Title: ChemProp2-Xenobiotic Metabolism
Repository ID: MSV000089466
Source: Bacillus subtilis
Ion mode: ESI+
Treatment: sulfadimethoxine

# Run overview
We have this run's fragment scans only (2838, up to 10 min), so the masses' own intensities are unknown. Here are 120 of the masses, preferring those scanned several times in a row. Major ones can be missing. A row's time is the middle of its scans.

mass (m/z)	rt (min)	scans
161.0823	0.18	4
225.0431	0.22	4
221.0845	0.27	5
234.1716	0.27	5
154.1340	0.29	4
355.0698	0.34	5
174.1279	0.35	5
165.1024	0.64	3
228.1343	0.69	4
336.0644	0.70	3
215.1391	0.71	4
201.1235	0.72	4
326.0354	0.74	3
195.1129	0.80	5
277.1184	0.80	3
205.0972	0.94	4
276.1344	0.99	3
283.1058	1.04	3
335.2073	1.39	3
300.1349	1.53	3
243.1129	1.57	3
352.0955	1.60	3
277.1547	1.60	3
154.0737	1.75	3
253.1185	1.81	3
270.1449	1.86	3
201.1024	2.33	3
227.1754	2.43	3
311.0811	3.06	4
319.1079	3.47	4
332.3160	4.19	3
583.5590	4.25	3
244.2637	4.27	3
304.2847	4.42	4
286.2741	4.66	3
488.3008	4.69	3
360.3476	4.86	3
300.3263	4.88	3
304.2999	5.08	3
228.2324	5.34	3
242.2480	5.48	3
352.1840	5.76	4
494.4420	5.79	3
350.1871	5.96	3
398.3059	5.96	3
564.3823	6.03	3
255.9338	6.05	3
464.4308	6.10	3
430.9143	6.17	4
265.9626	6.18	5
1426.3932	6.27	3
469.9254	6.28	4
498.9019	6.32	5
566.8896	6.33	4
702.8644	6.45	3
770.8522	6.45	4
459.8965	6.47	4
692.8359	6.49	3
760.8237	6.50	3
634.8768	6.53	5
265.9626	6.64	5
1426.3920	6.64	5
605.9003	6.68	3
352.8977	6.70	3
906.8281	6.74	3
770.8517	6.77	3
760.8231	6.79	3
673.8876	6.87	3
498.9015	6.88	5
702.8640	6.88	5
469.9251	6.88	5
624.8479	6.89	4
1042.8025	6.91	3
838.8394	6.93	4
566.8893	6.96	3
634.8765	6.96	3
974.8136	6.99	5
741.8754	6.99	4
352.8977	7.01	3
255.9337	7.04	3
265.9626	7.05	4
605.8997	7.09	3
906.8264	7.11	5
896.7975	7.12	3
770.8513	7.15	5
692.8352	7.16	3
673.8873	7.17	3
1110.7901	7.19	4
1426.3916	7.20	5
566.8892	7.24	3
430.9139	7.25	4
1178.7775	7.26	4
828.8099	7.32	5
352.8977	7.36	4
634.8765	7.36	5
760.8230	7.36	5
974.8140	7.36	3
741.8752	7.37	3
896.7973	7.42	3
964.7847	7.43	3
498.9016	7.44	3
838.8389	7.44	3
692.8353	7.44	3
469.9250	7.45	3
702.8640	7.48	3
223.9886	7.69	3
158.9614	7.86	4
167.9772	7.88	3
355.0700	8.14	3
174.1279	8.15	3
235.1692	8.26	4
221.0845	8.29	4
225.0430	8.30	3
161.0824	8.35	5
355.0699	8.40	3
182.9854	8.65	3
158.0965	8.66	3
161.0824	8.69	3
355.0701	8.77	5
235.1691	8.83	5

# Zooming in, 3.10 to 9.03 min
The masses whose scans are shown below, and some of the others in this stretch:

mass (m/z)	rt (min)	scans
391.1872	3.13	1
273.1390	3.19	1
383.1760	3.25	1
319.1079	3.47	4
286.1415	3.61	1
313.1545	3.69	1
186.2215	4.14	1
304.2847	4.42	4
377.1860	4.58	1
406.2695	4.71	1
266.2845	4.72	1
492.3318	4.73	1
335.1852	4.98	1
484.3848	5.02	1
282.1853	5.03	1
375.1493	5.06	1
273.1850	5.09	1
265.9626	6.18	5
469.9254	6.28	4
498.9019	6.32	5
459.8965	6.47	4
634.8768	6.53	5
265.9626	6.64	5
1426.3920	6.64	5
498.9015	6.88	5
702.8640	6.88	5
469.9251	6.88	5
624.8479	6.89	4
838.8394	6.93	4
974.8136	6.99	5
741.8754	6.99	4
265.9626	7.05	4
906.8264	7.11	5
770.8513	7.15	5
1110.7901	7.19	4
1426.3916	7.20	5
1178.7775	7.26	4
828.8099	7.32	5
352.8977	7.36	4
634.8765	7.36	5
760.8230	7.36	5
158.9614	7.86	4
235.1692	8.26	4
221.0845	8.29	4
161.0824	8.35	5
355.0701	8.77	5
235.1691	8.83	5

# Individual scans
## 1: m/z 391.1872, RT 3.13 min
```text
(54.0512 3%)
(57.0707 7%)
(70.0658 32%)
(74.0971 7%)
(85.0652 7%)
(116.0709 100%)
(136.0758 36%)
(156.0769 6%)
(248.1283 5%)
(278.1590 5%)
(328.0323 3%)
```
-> Ion C20H27N2O6+, likely [M+H]+ of C20H26N2O6; structure open. Confidence 0.99. Likely class: Carboxylic acids and derivatives.
Assigned peaks:
57.0707 C4H9+
70.0658 C4H8N+
74.0971 C4H12N+
85.0652 C5H9O+
116.0709 C5H10NO2+
136.0758 C8H10NO+
248.1283 C14H18NO3+
Structure candidates for C20H26N2O6 [M+H]+, most likely first:
0.14 CC(C)CC(=O)C(=O)NC(Cc1ccc(O)cc1)C(=O)N1CCCC1C(=O)O (in silico)
0.07 CCC(C)C(=O)C(=O)NC(Cc1ccc(O)cc1)C(=O)N1CCCC1C(=O)O (in silico)
0.79 other

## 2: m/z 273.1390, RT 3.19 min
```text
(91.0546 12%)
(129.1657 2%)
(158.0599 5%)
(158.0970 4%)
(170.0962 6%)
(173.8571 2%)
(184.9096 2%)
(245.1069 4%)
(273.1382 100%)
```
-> Mass differences fit C2H4 to 245.1069. Small ions: 91.0546 C7H7+.

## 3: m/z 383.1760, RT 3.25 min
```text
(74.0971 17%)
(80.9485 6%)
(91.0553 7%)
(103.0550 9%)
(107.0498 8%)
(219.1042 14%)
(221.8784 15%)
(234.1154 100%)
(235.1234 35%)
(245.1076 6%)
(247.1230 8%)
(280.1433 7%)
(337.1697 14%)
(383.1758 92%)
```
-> Ion C25H23N2O2+, likely [M+H]+ of C25H22N2O2; structure open. Confidence 0.94. Likely class: Carboxylic acids and derivatives.
Assigned peaks:
74.0971 C4H12N+
91.0553 C7H7+
103.0550 C8H7+
107.0498 C7H7O+
219.1042 C16H13N+•
234.1154 C16H14N2+•
235.1234 C16H15N2+
245.1076 C17H13N2+
247.1230 C17H15N2+
337.1697 C24H21N2+
383.1758 C25H23N2O2+ (precursor)

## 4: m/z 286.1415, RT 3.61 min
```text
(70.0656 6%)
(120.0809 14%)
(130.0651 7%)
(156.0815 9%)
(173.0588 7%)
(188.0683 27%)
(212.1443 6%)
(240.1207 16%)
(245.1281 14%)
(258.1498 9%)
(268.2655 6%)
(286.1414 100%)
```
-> Ion C15H21NNaO3+, likely [M+Na]+ of C15H21NO3; structure open. Confidence 0.94. Likely class: Carboxylic acids and derivatives.
Assigned peaks:
70.0656 C4H8N+
120.0809 C8H10N+
130.0651 C9H8N+
156.0815 C11H10N+
188.0683 C9H11NNaO2+
212.1443 C15H18N+
286.1414 C15H21NNaO3+ (precursor)
Structure candidates for C15H21NO3 [M+Na]+, most likely first:
0.21 Phe-C6:0, CCCCCC(=O)NC(Cc1ccccc1)C(=O)O
0.06 2-(4-methylpentanoylamino)-3-phenylpropanoic acid, CC(C)CCC(=O)NC(Cc1ccccc1)C(=O)O
0.73 other

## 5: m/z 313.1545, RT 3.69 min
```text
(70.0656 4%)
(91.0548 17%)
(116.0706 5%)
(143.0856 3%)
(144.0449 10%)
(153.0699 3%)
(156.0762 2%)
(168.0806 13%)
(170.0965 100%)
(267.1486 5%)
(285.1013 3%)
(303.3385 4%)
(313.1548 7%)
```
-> Ion C18H21N2O3+, likely [M+H]+ of C18H20N2O3; structure open. Confidence 0.97. Likely class: Carboxylic acids and derivatives.
Assigned peaks:
91.0548 C7H7+
116.0706 C5H10NO2+
144.0449 C9H6NO+
168.0806 C12H10N+
170.0965 C12H12N+
313.1548 C18H21N2O3+ (precursor)

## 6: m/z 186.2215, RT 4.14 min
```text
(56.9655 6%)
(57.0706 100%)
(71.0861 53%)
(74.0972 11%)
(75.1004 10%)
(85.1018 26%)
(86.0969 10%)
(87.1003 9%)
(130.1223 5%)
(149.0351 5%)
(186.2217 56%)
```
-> Composition C12H28N+; not identified further. Confidence 1.00. Likely class: Organonitrogen compounds.
Assigned peaks:
57.0706 C4H9+
71.0861 C5H11+
74.0972 C4H12N+
85.1018 C6H13+
86.0969 C5H12N+
186.2217 C12H28N+ (precursor)

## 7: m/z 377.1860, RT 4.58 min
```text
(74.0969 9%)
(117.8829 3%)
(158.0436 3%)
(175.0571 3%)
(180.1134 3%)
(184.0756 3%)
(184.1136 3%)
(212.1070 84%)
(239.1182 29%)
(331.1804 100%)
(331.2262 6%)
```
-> Ion C23H25N2O3+, likely [M+H]+ of C23H24N2O3; structure open. Confidence 0.86.
Assigned peaks:
74.0969 C4H12N+
212.1070 C14H14NO+
239.1182 C15H15N2O+
331.1804 C22H23N2O+

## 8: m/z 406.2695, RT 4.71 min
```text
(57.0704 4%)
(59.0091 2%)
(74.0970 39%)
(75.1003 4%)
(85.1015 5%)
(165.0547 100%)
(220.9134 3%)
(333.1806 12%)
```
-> Best ion formula, uncertain: C22H36N3O4+. Confidence 0.64.
Assigned peaks:
74.0970 C4H12N+
85.1015 C6H13+
165.0547 C9H9O3+

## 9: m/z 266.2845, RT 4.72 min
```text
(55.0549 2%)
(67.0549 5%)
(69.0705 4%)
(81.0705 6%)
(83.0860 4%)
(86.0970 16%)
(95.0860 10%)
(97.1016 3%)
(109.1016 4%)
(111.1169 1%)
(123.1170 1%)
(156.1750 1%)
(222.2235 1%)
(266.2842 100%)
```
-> Composition C18H36N+; not identified further. Confidence 1.00.
Assigned peaks:
55.0549 C4H7+
67.0549 C5H7+
69.0705 C5H9+
81.0705 C6H9+
83.0860 C6H11+
86.0970 C5H12N+
95.0860 C7H11+
97.1016 C7H13+
109.1016 C8H13+
111.1169 C8H15+
123.1170 C9H15+
156.1750 C10H22N+
266.2842 C18H36N+ (precursor)

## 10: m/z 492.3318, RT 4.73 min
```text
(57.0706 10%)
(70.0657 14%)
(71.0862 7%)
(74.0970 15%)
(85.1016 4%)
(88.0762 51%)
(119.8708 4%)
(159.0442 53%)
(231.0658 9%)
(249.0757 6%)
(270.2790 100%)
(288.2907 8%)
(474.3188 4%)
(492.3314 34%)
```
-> Formula only (level 4): ion C28H46NO6+; adduct uncertain.
Assigned peaks:
57.0706 C4H9+
70.0657 C4H8N+
71.0862 C5H11+
74.0970 C4H12N+
85.1016 C6H13+
88.0762 C4H10NO+
159.0442 C10H7O2+
231.0658 C13H11O4+
249.0757 C13H13O5+
270.2790 C17H36NO+
288.2907 C17H38NO2+
492.3314 C28H46NO6+ (precursor)

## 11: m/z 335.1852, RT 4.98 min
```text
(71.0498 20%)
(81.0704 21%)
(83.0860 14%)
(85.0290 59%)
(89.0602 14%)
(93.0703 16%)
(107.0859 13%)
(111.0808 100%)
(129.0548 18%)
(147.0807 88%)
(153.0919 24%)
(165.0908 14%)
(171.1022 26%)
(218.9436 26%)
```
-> Composition C19H27O5+; not identified further. Confidence 0.92.
Assigned peaks:
71.0498 C4H7O+
81.0704 C6H9+
83.0860 C6H11+
85.0290 C4H5O2+
93.0703 C7H9+
107.0859 C8H11+
111.0808 C7H11O+
129.0548 C6H9O3+
147.0807 C10H11O+
153.0919 C9H13O2+
165.0908 C10H13O2+
171.1022 C9H15O3+

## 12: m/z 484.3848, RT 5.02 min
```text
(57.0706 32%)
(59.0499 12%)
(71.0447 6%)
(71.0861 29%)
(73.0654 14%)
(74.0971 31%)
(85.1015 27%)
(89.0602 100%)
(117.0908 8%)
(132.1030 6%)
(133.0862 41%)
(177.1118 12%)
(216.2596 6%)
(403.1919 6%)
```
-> Composition C24H54NO8+; not identified further. Confidence 1.00. Likely class: Organooxygen compounds.
Assigned peaks:
57.0706 C4H9+
59.0499 C3H7O+
71.0861 C5H11+
73.0654 C4H9O+
85.1015 C6H13+
89.0602 C4H9O2+
117.0908 C6H13O2+
133.0862 C6H13O3+
177.1118 C8H17O4+

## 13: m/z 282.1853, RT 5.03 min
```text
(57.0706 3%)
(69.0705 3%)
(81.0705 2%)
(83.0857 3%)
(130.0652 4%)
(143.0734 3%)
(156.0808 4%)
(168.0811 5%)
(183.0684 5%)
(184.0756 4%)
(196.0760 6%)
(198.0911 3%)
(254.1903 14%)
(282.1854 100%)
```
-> Best formula C19H23NO as [M+H]+; not identified further.
Assigned peaks:
57.0706 C4H9+
69.0705 C5H9+
81.0705 C6H9+
83.0857 C6H11+
130.0652 C9H8N+
143.0734 C10H9N+•
156.0808 C11H10N+
168.0811 C12H10N+
183.0684 C12H9NO+•
184.0756 C12H10NO+
196.0760 C13H10NO+
198.0911 C13H12NO+
254.1903 C18H24N+
282.1854 C19H24NO+ (precursor)

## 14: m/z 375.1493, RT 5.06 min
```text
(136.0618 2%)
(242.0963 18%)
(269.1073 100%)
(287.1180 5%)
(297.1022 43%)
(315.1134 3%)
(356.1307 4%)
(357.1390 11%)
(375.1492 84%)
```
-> Ion C26H19N2O+, likely [M+H]+ of C26H18N2O; structure open. Confidence 0.91.
Assigned peaks:
242.0963 C18H12N+
269.1073 C19H13N2+
287.1180 C19H15N2O+
297.1022 C20H13N2O+
357.1390 C26H17N2+
375.1492 C26H19N2O+ (precursor)

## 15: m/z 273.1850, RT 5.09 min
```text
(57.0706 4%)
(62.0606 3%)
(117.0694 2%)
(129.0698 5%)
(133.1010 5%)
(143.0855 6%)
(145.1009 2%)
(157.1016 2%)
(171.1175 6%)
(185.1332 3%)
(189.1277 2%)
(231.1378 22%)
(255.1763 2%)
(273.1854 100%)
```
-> Composition C18H25O2+; not identified further. Confidence 0.98.
Assigned peaks:
57.0706 C4H9+
117.0694 C9H9+
129.0698 C10H9+
133.1010 C10H13+
143.0855 C11H11+
145.1009 C11H13+
157.1016 C12H13+
171.1175 C13H15+
185.1332 C14H17+
189.1277 C13H17O+
231.1378 C15H19O2+
273.1854 C18H25O2+ (precursor)
Structure candidates for C18H24O2 [M+H]+, most likely first:
0.21 CC(C)c1ccc2c(c1)CCC1C(=O)C(O)CCC21C
0.79 other

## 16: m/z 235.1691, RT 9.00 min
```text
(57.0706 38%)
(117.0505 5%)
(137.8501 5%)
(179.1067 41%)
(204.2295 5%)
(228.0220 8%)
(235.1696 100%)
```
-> Tentatively 3,5-Ditert-butyl-4-hydroxybenzaldehyde, CC(C)(C)c1cc(C=O)cc(C(C)(C)C)c1O (C15H22O2, [M+H]+). Confidence 0.52.
Assigned peaks:
57.0706 C4H9+
179.1067 C11H15O2+
235.1696 C15H23O2+ (precursor)
Structure candidates for C15H22O2 [M+H]+, most likely first:
0.52 3,5-Ditert-butyl-4-hydroxybenzaldehyde, CC(C)(C)c1cc(C=O)cc(C(C)(C)C)c1O
0.48 other

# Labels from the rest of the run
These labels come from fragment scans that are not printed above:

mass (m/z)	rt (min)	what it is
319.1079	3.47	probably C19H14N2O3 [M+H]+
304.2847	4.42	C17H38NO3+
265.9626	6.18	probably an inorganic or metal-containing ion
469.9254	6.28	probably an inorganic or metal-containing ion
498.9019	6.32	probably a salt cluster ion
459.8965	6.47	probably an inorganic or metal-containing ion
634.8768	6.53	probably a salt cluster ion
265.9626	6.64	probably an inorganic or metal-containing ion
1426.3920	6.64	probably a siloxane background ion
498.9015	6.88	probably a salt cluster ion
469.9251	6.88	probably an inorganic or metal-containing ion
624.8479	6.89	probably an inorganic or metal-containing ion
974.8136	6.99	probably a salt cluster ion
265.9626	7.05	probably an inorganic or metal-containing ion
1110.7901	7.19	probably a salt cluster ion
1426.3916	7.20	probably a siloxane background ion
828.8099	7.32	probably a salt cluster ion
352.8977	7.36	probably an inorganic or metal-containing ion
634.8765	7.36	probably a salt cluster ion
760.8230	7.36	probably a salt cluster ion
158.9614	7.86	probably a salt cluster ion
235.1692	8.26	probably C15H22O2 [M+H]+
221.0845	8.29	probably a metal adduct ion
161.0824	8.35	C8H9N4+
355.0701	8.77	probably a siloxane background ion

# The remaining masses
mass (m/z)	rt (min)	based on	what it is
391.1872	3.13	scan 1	probably C20H26N2O6 [M+H]+
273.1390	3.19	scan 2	unknown
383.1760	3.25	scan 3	probably C25H22N2O2 [M+H]+
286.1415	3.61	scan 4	probably C15H21NO3 [M+Na]+
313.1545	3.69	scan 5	probably C18H20N2O3 [M+H]+
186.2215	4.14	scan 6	C12H28N+
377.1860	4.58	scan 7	probably C23H24N2O3 [M+H]+
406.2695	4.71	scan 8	tentatively C22H36N3O4+
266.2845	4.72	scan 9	C18H36N+
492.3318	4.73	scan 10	C28H46NO6+
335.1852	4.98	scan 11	C19H27O5+
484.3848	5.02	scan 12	C24H54NO8+
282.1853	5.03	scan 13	probably C19H23NO [M+H]+
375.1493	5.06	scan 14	probably C26H18N2O [M+H]+
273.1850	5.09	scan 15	C18H25O2+
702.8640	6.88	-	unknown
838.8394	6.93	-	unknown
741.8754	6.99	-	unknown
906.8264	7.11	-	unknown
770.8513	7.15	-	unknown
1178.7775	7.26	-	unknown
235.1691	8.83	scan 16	tentatively 3,5-Ditert-butyl-4-hydroxybenzaldehyde, C15H22O2 [M+H]+, usually a lab contaminant